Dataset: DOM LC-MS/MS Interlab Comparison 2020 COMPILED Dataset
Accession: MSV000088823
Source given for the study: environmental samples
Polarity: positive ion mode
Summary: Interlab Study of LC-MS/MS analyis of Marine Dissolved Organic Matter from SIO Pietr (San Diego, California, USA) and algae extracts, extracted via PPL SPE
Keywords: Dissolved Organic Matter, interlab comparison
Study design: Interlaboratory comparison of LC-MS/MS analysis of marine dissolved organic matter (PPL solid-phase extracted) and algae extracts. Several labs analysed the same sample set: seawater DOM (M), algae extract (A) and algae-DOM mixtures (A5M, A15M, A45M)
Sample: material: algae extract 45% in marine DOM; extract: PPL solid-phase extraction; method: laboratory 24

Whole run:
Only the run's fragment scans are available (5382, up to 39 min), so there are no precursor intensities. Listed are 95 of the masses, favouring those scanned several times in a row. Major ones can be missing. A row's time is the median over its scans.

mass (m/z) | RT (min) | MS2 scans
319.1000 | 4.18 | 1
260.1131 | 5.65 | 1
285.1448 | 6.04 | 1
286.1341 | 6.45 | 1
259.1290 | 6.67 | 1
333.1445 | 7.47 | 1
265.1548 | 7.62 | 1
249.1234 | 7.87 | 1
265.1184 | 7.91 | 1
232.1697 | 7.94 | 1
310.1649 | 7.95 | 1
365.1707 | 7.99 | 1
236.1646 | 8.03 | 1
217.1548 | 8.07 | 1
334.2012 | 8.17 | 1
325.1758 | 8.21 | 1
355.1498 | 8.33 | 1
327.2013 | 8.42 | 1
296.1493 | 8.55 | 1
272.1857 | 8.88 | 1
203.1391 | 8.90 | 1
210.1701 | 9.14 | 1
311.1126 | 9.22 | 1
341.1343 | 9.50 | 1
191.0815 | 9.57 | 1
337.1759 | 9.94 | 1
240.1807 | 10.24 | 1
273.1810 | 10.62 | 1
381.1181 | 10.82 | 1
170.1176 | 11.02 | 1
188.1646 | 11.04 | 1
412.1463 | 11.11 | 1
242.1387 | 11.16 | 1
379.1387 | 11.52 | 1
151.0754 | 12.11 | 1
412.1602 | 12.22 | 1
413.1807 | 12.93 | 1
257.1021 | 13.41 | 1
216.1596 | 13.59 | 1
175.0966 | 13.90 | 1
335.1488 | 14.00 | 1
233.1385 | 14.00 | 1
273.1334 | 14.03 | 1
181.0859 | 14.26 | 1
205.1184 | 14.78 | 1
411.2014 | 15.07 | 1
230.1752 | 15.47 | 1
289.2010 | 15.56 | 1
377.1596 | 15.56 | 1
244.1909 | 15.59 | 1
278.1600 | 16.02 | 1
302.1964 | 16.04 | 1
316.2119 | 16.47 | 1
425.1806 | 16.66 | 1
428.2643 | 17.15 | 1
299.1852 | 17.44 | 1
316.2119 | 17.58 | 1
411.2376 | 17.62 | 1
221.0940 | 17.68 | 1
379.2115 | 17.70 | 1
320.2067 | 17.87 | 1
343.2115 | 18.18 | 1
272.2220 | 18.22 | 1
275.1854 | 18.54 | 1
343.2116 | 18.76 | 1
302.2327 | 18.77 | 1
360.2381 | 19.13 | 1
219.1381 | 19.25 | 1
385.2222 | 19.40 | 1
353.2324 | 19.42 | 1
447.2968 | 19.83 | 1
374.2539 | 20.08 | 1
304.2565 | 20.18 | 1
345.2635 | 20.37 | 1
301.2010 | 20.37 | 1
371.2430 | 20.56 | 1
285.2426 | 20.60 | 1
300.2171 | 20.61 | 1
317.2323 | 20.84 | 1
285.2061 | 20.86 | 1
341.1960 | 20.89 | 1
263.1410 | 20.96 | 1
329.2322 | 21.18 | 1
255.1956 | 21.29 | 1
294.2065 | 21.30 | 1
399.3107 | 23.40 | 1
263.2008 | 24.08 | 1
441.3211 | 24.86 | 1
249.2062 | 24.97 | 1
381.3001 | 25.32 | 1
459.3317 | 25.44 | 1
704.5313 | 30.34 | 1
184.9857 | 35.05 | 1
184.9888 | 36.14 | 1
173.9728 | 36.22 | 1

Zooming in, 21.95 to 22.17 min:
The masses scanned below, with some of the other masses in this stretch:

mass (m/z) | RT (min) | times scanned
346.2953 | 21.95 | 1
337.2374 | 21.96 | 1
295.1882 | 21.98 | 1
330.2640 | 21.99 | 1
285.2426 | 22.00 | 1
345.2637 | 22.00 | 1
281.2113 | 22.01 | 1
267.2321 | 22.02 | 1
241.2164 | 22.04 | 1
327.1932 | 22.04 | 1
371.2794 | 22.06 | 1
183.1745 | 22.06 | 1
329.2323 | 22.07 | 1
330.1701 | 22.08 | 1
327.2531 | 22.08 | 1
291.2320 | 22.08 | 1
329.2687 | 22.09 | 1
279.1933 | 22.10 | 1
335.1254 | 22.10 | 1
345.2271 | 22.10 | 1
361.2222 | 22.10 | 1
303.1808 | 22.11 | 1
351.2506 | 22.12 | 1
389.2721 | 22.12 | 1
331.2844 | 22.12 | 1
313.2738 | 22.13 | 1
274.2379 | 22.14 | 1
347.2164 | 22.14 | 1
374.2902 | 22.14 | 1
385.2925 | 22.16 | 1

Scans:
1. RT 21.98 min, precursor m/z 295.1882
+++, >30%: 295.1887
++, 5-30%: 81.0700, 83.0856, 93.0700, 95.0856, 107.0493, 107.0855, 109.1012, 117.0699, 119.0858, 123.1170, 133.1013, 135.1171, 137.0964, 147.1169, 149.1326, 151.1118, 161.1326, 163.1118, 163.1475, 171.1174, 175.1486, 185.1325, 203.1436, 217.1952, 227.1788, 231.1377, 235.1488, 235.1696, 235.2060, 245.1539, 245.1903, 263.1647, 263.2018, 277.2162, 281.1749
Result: Composition C15H28NaO4+; not identified further. Another ion of the same compound would help confirm this.
Annotated peaks:
  m/z 81.0700 C6H9+
  m/z 83.0856 C6H11+
  m/z 93.0700 C7H9+
  m/z 95.0856 C7H11+
  m/z 107.0493 C7H7O+
  m/z 107.0855 C8H11+
  m/z 109.1012 C8H13+
  m/z 117.0699 C9H9+
  m/z 119.0858 C9H11+
  m/z 123.1170 C9H15+
  m/z 133.1013 C10H13+
  m/z 135.1171 C10H15+
  m/z 137.0964 C9H13O+
  m/z 147.1169 C11H15+
  m/z 149.1326 C11H17+
  m/z 151.1118 C10H15O+
  m/z 161.1326 C12H17+
  m/z 163.1475 C12H19+
  m/z 171.1174 C13H15+
  m/z 175.1486 C13H19+
  m/z 185.1325 C14H17+
  m/z 203.1436 C14H19O+
  m/z 235.1696 C15H23O2+
  m/z 295.1887 precursor

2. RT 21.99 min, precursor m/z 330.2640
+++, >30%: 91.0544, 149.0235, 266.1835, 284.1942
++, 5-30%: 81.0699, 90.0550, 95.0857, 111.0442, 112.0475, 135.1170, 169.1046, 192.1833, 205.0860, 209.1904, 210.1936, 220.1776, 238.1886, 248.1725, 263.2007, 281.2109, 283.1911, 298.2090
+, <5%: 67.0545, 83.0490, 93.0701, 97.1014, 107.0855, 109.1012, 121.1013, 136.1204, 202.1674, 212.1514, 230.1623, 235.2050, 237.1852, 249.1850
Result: Composition C18H36NO4+; not identified further. A better scan would help confirm this. Much of the strong signal is not assigned to this ion.

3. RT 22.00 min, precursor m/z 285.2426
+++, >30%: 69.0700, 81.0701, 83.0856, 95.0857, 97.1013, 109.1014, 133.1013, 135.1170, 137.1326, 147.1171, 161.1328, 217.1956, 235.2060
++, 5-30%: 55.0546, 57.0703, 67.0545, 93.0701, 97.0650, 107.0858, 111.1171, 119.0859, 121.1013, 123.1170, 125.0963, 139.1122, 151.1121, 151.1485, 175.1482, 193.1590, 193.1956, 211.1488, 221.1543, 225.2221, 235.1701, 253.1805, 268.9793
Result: Composition C17H33O3+; not identified further.
Annotated peaks:
  m/z 55.0546 C4H7+
  m/z 57.0703 C4H9+
  m/z 67.0545 C5H7+
  m/z 69.0700 C5H9+
  m/z 81.0701 C6H9+
  m/z 83.0856 C6H11+
  m/z 93.0701 C7H9+
  m/z 95.0857 C7H11+
  m/z 97.0650 C6H9O+
  m/z 97.1013 C7H13+
  m/z 107.0858 C8H11+
  m/z 109.1014 C8H13+
  m/z 111.1171 C8H15+
  m/z 119.0859 C9H11+
  m/z 121.1013 C9H13+
  m/z 123.1170 C9H15+
  m/z 125.0963 C8H13O+
  m/z 133.1013 C10H13+
  m/z 135.1170 C10H15+
  m/z 137.1326 C10H17+
  m/z 139.1122 C9H15O+
  m/z 147.1171 C11H15+
  m/z 151.1121 C10H15O+
  m/z 151.1485 C11H19+
  m/z 193.1956 C14H25+ (C3H8O3 lost)
  m/z 217.1956 C16H25+
  m/z 225.2221 C15H29O+ (C2H4O2 lost)
  m/z 235.2060 C16H27O+

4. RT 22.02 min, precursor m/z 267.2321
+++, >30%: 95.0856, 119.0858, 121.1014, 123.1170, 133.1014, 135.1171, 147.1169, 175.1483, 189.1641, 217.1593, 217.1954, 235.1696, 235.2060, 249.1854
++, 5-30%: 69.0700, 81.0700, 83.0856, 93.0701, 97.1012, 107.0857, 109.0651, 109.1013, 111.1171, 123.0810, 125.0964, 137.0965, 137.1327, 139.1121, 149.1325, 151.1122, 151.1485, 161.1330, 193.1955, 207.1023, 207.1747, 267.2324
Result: Composition C17H31O2+; not identified further.
Annotated peaks:
  m/z 69.0700 C5H9+
  m/z 81.0700 C6H9+
  m/z 83.0856 C6H11+
  m/z 93.0701 C7H9+
  m/z 95.0856 C7H11+
  m/z 97.1012 C7H13+
  m/z 107.0857 C8H11+
  m/z 109.0651 C7H9O+
  m/z 109.1013 C8H13+
  m/z 111.1171 C8H15+
  m/z 119.0858 C9H11+
  m/z 121.1014 C9H13+
  m/z 123.0810 C8H11O+
  m/z 123.1170 C9H15+
  m/z 125.0964 C8H13O+
  m/z 133.1014 C10H13+
  m/z 135.1171 C10H15+
  m/z 137.0965 C9H13O+
  m/z 137.1327 C10H17+
  m/z 139.1121 C9H15O+
  m/z 149.1325 C11H17+
  m/z 151.1122 C10H15O+
  m/z 151.1485 C11H19+
  m/z 189.1641 C14H21+
  m/z 193.1955 C14H25+ (C3H6O2 lost)
  m/z 207.1747 C14H23O+ (C3H8O lost)
  m/z 217.1954 C16H25+
  m/z 235.2060 C16H27O+ (CH4O lost)
  m/z 267.2324 precursor

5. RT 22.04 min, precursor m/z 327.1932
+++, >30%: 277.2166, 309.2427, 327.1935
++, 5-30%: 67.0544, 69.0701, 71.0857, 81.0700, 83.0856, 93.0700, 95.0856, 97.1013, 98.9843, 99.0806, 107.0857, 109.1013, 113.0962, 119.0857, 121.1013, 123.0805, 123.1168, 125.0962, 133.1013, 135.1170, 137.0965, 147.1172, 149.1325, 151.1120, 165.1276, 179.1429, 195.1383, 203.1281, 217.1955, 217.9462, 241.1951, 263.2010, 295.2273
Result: Composition C19H28NaO3+; not identified further. Another ion of the same compound would help confirm this.
Annotated peaks:
  m/z 67.0544 C5H7+
  m/z 69.0701 C5H9+
  m/z 71.0857 C5H11+
  m/z 81.0700 C6H9+
  m/z 83.0856 C6H11+
  m/z 93.0700 C7H9+
  m/z 95.0856 C7H11+
  m/z 97.1013 C7H13+
  m/z 99.0806 C6H11O+
  m/z 107.0857 C8H11+
  m/z 109.1013 C8H13+
  m/z 113.0962 C7H13O+
  m/z 119.0857 C9H11+
  m/z 121.1013 C9H13+
  m/z 123.0805 C8H11O+
  m/z 123.1168 C9H15+
  m/z 125.0962 C8H13O+
  m/z 133.1013 C10H13+
  m/z 135.1170 C10H15+
  m/z 137.0965 C9H13O+
  m/z 147.1172 C11H15+
  m/z 149.1325 C11H17+
  m/z 151.1120 C10H15O+
  m/z 165.1276 C11H17O+
  m/z 179.1429 C12H19O+
  m/z 195.1383 C12H19O2+
  m/z 217.1955 C16H25+
  m/z 241.1951 C18H25+ (CH3NaO3 lost)
  m/z 263.2010 C17H27O2+ (C2HNaO lost)
  m/z 327.1935 precursor

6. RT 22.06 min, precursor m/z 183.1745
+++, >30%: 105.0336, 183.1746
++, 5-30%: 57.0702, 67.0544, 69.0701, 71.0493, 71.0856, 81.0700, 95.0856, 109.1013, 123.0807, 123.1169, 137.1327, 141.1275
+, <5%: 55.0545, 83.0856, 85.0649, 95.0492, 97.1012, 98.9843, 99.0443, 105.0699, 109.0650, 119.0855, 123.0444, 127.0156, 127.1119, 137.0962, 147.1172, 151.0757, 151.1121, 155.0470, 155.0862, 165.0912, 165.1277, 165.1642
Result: C12H23O+; most likely C12H22O as [M+H]+. No structure assigned.
Annotated peaks:
  m/z 55.0545 C4H7+
  m/z 57.0702 C4H9+
  m/z 67.0544 C5H7+
  m/z 69.0701 C5H9+
  m/z 71.0493 C4H7O+
  m/z 71.0856 C5H11+
  m/z 81.0700 C6H9+
  m/z 83.0856 C6H11+
  m/z 85.0649 C5H9O+ (C7H14 lost)
  m/z 95.0856 C7H11+ (C5H12O lost)
  m/z 97.1012 C7H13+ (C5H10O lost)
  m/z 109.1013 C8H13+ (C4H10O lost)
  m/z 123.1169 C9H15+ (C3H8O lost)
  m/z 127.1119 C8H15O+ (C4H8 lost)
  m/z 137.1327 C10H17+ (C2H6O lost)
  m/z 141.1275 C9H17O+ (C3H6 lost)
  m/z 165.1642 C12H21+ (H2O lost)
  m/z 183.1746 precursor

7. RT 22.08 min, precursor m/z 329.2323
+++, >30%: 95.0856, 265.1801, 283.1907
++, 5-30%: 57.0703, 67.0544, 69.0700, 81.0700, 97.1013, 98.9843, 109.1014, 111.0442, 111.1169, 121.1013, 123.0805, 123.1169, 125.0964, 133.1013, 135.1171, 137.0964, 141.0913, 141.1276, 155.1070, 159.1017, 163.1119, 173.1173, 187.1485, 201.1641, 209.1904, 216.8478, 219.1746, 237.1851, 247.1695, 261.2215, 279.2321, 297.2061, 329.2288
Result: C18H33O5+; most likely C18H32O5 as [M+H]+. No structure assigned.
Annotated peaks:
  m/z 57.0703 C4H9+
  m/z 67.0544 C5H7+
  m/z 69.0700 C5H9+
  m/z 81.0700 C6H9+
  m/z 95.0856 C7H11+
  m/z 97.1013 C7H13+
  m/z 109.1014 C8H13+
  m/z 111.0442 C6H7O2+
  m/z 111.1169 C8H15+
  m/z 121.1013 C9H13+
  m/z 123.0805 C8H11O+
  m/z 123.1169 C9H15+
  m/z 125.0964 C8H13O+
  m/z 133.1013 C10H13+
  m/z 135.1171 C10H15+
  m/z 137.0964 C9H13O+
  m/z 141.0913 C8H13O2+
  m/z 141.1276 C9H17O+
  m/z 155.1070 C9H15O2+
  m/z 159.1017 C8H15O3+
  m/z 163.1119 C11H15O+
  m/z 173.1173 C9H17O3+
  m/z 201.1641 C15H21+
  m/z 209.1904 C14H25O+
  m/z 219.1746 C15H23O+
  m/z 237.1851 C15H25O2+ (C3H8O3 lost)
  m/z 247.1695 C16H23O2+
  m/z 265.1801 C16H25O3+
  m/z 283.1907 C16H27O4+ (C2H6O lost)
  m/z 297.2061 C17H29O4+ (CH4O lost)
  m/z 329.2288 precursor

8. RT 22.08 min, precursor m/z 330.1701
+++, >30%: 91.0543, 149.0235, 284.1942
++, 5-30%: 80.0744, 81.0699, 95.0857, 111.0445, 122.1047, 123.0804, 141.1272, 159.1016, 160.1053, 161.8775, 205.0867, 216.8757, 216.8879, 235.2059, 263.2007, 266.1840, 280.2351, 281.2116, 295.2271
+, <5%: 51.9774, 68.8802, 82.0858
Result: Likely Benzyl butyl phthalate, CCCCOC(=O)c1ccccc1C(=O)OCc1ccccc1 or a close isomer (C19H20O4, [M+NH4]+).
Chance of each structure for C19H20O4 [M+NH4]+:
  Benzyl butyl phthalate, CCCCOC(=O)c1ccccc1C(=O)OCc1ccccc1 (42%)
  something else (58%)
Annotated peaks:
  m/z 81.0699 C6H9+
  m/z 91.0543 C7H7+
  m/z 95.0857 C7H11+
  m/z 111.0445 C6H7O2+
  m/z 123.0804 C8H11O+
  m/z 141.1272 C9H17O+
  m/z 149.0235 C8H5O3+
  m/z 159.1016 C8H15O3+
  m/z 205.0867 C12H13O3+

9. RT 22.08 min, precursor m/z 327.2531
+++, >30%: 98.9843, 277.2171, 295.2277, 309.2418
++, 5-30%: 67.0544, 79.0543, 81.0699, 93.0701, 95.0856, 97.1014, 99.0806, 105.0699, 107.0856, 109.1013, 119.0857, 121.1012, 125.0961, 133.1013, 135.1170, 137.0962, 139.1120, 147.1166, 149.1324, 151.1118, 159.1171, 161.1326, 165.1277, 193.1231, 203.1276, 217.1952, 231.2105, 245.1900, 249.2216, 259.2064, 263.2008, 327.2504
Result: C19H35O4+; most likely C19H34O4 as [M+H]+. No structure assigned.
Annotated peaks:
  m/z 67.0544 C5H7+
  m/z 79.0543 C6H7+
  m/z 81.0699 C6H9+
  m/z 93.0701 C7H9+
  m/z 95.0856 C7H11+
  m/z 97.1014 C7H13+
  m/z 99.0806 C6H11O+
  m/z 105.0699 C8H9+
  m/z 107.0856 C8H11+
  m/z 109.1013 C8H13+
  m/z 119.0857 C9H11+
  m/z 121.1012 C9H13+
  m/z 125.0961 C8H13O+
  m/z 133.1013 C10H13+
  m/z 135.1170 C10H15+
  m/z 137.0962 C9H13O+
  m/z 139.1120 C9H15O+
  m/z 147.1166 C11H15+
  m/z 149.1324 C11H17+
  m/z 151.1118 C10H15O+
  m/z 159.1171 C12H15+
  m/z 161.1326 C12H17+
  m/z 165.1277 C11H17O+
  m/z 203.1276 C10H19O4+
  m/z 217.1952 C16H25+
  m/z 231.2105 C17H27+
  m/z 245.1900 C17H25O+
  m/z 249.2216 C17H29O+ (C2H6O3 lost)
  m/z 259.2064 C18H27O+
  m/z 263.2008 C17H27O2+
  m/z 277.2171 C18H29O2+
  m/z 295.2277 C18H31O3+ (CH4O lost)
  m/z 309.2418 C19H33O3+ (H2O lost)
  m/z 327.2504 precursor

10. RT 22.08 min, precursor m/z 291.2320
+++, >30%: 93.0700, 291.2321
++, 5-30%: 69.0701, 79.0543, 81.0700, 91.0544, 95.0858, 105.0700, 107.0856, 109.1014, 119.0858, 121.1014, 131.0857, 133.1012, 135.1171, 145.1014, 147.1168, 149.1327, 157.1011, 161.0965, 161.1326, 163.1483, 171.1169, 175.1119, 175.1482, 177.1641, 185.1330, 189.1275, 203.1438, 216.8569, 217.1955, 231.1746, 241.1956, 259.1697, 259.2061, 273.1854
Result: Composition C19H31O2+; not identified further.
Annotated peaks:
  m/z 69.0701 C5H9+
  m/z 79.0543 C6H7+
  m/z 81.0700 C6H9+
  m/z 91.0544 C7H7+
  m/z 93.0700 C7H9+
  m/z 95.0858 C7H11+
  m/z 105.0700 C8H9+
  m/z 107.0856 C8H11+
  m/z 109.1014 C8H13+
  m/z 119.0858 C9H11+
  m/z 121.1014 C9H13+
  m/z 131.0857 C10H11+
  m/z 133.1012 C10H13+
  m/z 135.1171 C10H15+
  m/z 145.1014 C11H13+
  m/z 147.1168 C11H15+
  m/z 149.1327 C11H17+
  m/z 157.1011 C12H13+
  m/z 161.0965 C11H13O+
  m/z 161.1326 C12H17+
  m/z 163.1483 C12H19+
  m/z 175.1119 C12H15O+
  m/z 175.1482 C13H19+
  m/z 177.1641 C13H21+
  m/z 189.1275 C13H17O+
  m/z 203.1438 C14H19O+ (C5H12O lost)
  m/z 217.1955 C16H25+ (C3H6O2 lost)
  m/z 231.1746 C16H23O+ (C3H8O lost)
  m/z 241.1956 C18H25+
  m/z 259.2061 C18H27O+ (CH4O lost)
  m/z 291.2321 precursor

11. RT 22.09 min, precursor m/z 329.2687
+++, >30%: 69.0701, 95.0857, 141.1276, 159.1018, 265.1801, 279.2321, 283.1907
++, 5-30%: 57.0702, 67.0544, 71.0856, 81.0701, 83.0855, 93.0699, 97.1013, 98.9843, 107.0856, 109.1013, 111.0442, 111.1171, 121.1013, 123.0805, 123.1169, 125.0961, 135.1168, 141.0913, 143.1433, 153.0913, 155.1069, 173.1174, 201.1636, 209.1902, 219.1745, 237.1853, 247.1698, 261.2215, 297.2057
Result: Best ion formula, uncertain: C19H37O4+.
Annotated peaks:
  m/z 57.0702 C4H9+
  m/z 67.0544 C5H7+
  m/z 69.0701 C5H9+
  m/z 71.0856 C5H11+
  m/z 81.0701 C6H9+
  m/z 83.0855 C6H11+
  m/z 93.0699 C7H9+
  m/z 95.0857 C7H11+
  m/z 97.1013 C7H13+
  m/z 107.0856 C8H11+
  m/z 109.1013 C8H13+
  m/z 111.0442 C6H7O2+
  m/z 111.1171 C8H15+
  m/z 121.1013 C9H13+
  m/z 123.0805 C8H11O+
  m/z 123.1169 C9H15+
  m/z 125.0961 C8H13O+
  m/z 135.1168 C10H15+
  m/z 141.0913 C8H13O2+
  m/z 141.1276 C9H17O+
  m/z 143.1433 C9H19O+
  m/z 153.0913 C9H13O2+
  m/z 155.1069 C9H15O2+
  m/z 159.1018 C8H15O3+
  m/z 173.1174 C9H17O3+
  m/z 209.1902 C14H25O+
  m/z 261.2215 C18H29O+
  m/z 279.2321 C18H31O2+

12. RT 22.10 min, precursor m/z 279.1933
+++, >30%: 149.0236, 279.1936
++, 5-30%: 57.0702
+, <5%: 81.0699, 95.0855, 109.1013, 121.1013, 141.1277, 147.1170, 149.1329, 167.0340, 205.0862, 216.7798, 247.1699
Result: Composition C15H28NaO3+; not identified further. Another ion of the same compound would help confirm this.

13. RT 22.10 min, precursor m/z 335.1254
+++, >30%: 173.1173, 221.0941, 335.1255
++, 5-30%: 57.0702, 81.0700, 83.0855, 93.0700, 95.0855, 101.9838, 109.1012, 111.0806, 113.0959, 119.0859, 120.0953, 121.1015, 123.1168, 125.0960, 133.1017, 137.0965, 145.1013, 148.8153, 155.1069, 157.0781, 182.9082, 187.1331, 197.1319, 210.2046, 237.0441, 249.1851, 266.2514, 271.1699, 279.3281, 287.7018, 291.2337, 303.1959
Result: Comes out with scan 8, and together they fit one molecule, C19H20O4, as [M+NH4]+ there and [M+Na]+ here. The ion is then C19H20NaO4+.
Annotated peaks:
  m/z 57.0702 C4H9+
  m/z 81.0700 C6H9+
  m/z 83.0855 C6H11+
  m/z 93.0700 C7H9+
  m/z 95.0855 C7H11+
  m/z 109.1012 C8H13+
  m/z 111.0806 C7H11O+
  m/z 113.0959 C7H13O+
  m/z 119.0859 C9H11+
  m/z 121.1015 C9H13+
  m/z 123.1168 C9H15+
  m/z 125.0960 C8H13O+
  m/z 133.1017 C10H13+
  m/z 137.0965 C9H13O+
  m/z 145.1013 C11H13+
  m/z 155.1069 C9H15O2+
  m/z 197.1319 C15H17+
  m/z 221.0941 C14H14NaO+
  m/z 335.1255 precursor

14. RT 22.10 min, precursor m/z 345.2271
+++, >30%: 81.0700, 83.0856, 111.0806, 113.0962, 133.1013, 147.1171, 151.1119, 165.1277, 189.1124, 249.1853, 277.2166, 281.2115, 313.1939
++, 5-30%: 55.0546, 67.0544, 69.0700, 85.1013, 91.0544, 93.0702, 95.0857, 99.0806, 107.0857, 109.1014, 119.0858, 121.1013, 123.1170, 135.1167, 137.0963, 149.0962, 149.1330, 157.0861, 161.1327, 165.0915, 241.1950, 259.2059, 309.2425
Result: C18H33O6+; most likely C18H32O6 as [M+H]+. No structure assigned.
Annotated peaks:
  m/z 55.0546 C4H7+
  m/z 67.0544 C5H7+
  m/z 69.0700 C5H9+
  m/z 81.0700 C6H9+
  m/z 83.0856 C6H11+
  m/z 85.1013 C6H13+
  m/z 91.0544 C7H7+
  m/z 93.0702 C7H9+
  m/z 95.0857 C7H11+
  m/z 99.0806 C6H11O+
  m/z 107.0857 C8H11+
  m/z 109.1014 C8H13+
  m/z 111.0806 C7H11O+
  m/z 113.0962 C7H13O+
  m/z 119.0858 C9H11+
  m/z 121.1013 C9H13+
  m/z 123.1170 C9H15+
  m/z 133.1013 C10H13+
  m/z 135.1167 C10H15+
  m/z 137.0963 C9H13O+
  m/z 147.1171 C11H15+
  m/z 149.0962 C10H13O+
  m/z 149.1330 C11H17+
  m/z 151.1119 C10H15O+
  m/z 157.0861 C8H13O3+
  m/z 161.1327 C12H17+
  m/z 165.0915 C10H13O2+
  m/z 165.1277 C11H17O+
  m/z 189.1124 C9H17O4+
  m/z 249.1853 C16H25O2+
  m/z 281.2115 C17H29O3+ (CH2O2 + H2O lost)

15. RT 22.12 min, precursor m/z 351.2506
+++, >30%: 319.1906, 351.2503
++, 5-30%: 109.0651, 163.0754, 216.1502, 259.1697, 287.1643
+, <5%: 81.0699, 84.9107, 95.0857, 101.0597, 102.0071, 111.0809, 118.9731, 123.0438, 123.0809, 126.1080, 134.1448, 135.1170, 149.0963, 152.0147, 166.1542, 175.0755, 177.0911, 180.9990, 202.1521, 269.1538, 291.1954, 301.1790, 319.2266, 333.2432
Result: Best ion formula, uncertain: C19H36NaO4+.

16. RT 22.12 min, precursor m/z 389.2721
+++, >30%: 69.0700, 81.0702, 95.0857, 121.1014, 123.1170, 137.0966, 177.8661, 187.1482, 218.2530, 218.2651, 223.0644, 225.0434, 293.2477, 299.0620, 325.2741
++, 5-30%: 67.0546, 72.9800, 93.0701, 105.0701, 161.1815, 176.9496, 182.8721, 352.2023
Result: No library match. No confident formula. Small ions: 137.0966 C9H13O+, 123.1170 C9H15+, 121.1014 C9H13+, 105.0701 C8H9+, 95.0857 C7H11+, 93.0701 C7H9+, 81.0702 C6H9+, 69.0700 C5H9+, 67.0546 C5H7+.

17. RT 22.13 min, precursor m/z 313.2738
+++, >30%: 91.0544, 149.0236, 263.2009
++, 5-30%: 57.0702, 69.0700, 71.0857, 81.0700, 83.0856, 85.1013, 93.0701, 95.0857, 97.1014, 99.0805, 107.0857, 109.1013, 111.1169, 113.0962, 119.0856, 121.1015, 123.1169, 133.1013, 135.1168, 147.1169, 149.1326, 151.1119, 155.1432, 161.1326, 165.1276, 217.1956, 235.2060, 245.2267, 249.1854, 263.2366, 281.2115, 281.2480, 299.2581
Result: Composition C19H37O3+; not identified further. A better scan would help confirm this.
Annotated peaks:
  m/z 57.0702 C4H9+
  m/z 69.0700 C5H9+
  m/z 71.0857 C5H11+
  m/z 81.0700 C6H9+
  m/z 83.0856 C6H11+
  m/z 85.1013 C6H13+
  m/z 91.0544 C7H7+
  m/z 93.0701 C7H9+
  m/z 95.0857 C7H11+
  m/z 97.1014 C7H13+
  m/z 99.0805 C6H11O+
  m/z 107.0857 C8H11+
  m/z 109.1013 C8H13+
  m/z 111.1169 C8H15+
  m/z 113.0962 C7H13O+
  m/z 119.0856 C9H11+
  m/z 121.1015 C9H13+
  m/z 123.1169 C9H15+
  m/z 133.1013 C10H13+
  m/z 135.1168 C10H15+
  m/z 147.1169 C11H15+
  m/z 149.1326 C11H17+
  m/z 151.1119 C10H15O+
  m/z 155.1432 C10H19O+
  m/z 161.1326 C12H17+
  m/z 165.1276 C11H17O+
  m/z 217.1956 C16H25+
  m/z 235.2060 C16H27O+
  m/z 245.2267 C18H29+
  m/z 263.2366 C18H31O+
  m/z 281.2480 C18H33O2+ (CH4O lost)
  m/z 299.2581 C18H35O3+ (CH2 lost)

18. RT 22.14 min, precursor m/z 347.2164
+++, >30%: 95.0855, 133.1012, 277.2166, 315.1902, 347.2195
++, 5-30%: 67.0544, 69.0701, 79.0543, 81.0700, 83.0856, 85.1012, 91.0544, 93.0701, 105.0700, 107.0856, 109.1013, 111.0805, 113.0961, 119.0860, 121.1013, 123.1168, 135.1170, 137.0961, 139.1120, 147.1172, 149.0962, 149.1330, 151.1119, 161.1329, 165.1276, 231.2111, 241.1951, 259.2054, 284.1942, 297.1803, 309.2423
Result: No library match. No confident formula. Losses from the precursor: CH4O to 315.1902. Small ions: 165.1276 C11H17O+, 161.1329 C12H17+, 151.1119 C10H15O+, 149.1330 C11H17+, 149.0962 C10H13O+, 147.1172 C11H15+, 139.1120 C9H15O+, 137.0961 C9H13O+, 135.1170 C10H15+, 133.1012 C10H13+, 123.1168 C9H15+, 121.1013 C9H13+, 119.0860 C9H11+, 113.0961 C7H13O+, 111.0805 C7H11O+, 109.1013 C8H13+, 107.0856 C8H11+, 105.0700 C8H9+, 95.0855 C7H11+, 93.0701 C7H9+, 91.0544 C7H7+, 85.1012 C6H13+, 83.0856 C6H11+, 81.0700 C6H9+, 79.0543 C6H7+, 69.0701 C5H9+, 67.0544 C5H7+. Possible markers: 91.0544 (benzyl or tropylium).

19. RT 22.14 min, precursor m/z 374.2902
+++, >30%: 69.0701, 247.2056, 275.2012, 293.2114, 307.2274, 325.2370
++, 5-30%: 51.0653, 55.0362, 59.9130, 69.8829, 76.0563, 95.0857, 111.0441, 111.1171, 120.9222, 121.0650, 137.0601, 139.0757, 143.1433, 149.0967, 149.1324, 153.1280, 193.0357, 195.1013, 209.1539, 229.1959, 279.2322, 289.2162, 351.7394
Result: C20H40NO5+; most likely C20H36O5 as [M+NH4]+. No structure assigned.
Annotated peaks:
  m/z 69.0701 C5H9+
  m/z 95.0857 C7H11+
  m/z 111.0441 C6H7O2+
  m/z 111.1171 C8H15+
  m/z 121.0650 C8H9O+
  m/z 137.0601 C8H9O2+
  m/z 139.0757 C8H11O2+
  m/z 143.1433 C9H19O+
  m/z 149.0967 C10H13O+
  m/z 149.1324 C11H17+
  m/z 153.1280 C10H17O+
  m/z 195.1013 C11H15O3+
  m/z 229.1959 C17H25+
  m/z 247.2056 C17H27O+
  m/z 275.2012 C18H27O2+
  m/z 279.2322 C18H31O2+
  m/z 289.2162 C19H29O2+
  m/z 293.2114 C18H29O3+
  m/z 307.2274 C19H31O3+
  m/z 325.2370 C19H33O4+

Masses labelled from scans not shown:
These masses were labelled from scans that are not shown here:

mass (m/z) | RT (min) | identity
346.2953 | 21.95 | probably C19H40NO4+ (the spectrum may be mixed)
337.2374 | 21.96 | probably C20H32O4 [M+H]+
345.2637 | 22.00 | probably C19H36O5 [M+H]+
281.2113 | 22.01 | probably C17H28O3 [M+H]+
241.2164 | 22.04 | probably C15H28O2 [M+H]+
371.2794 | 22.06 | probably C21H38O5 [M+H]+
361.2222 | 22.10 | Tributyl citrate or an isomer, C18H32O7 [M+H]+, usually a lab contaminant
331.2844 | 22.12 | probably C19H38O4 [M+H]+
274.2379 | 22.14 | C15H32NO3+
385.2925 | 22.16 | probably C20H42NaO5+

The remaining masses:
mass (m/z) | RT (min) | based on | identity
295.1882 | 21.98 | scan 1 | probably C15H28NaO4+
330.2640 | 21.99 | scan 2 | probably C18H36NO4+ (the spectrum may be mixed)
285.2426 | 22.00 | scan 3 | C17H33O3+
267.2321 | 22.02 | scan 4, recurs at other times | C17H31O2+ (perhaps background, or a peak's tail)
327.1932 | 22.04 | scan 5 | probably C19H28NaO3+
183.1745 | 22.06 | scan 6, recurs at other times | probably C12H22O [M+H]+ (perhaps background, or a peak's tail)
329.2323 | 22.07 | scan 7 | probably C18H32O5 [M+H]+
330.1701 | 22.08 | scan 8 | likely Benzyl butyl phthalate or an isomer, C19H20O4 [M+NH4]+, usually a lab contaminant
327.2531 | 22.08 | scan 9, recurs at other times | probably C19H34O4 [M+H]+ (perhaps background, or a peak's tail)
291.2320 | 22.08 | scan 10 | C19H31O2+
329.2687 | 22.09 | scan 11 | tentatively C19H37O4+
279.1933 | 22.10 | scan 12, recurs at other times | probably C15H28NaO3+ (perhaps background, or a peak's tail)
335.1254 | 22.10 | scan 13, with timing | probably [M+Na]+ of the molecule that gives 330.1701 (likely Benzyl butyl phthalate or an isomer), usually a lab contaminant
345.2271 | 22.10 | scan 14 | probably C18H32O6 [M+H]+
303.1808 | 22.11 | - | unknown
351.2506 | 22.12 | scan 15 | tentatively C19H36NaO4+
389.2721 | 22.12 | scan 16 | unknown
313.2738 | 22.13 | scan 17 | probably C19H37O3+
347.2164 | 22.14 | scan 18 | unknown
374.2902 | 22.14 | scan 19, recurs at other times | probably C20H36O5 [M+NH4]+ (perhaps background, or a peak's tail)

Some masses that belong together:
- At 22.08 min, 2 masses probably come from one molecule, likely Benzyl butyl phthalate or an isomer (C19H20O4), usually a lab contaminant: 330.1701 [M+NH4]+ and 335.1254 [M+Na]+.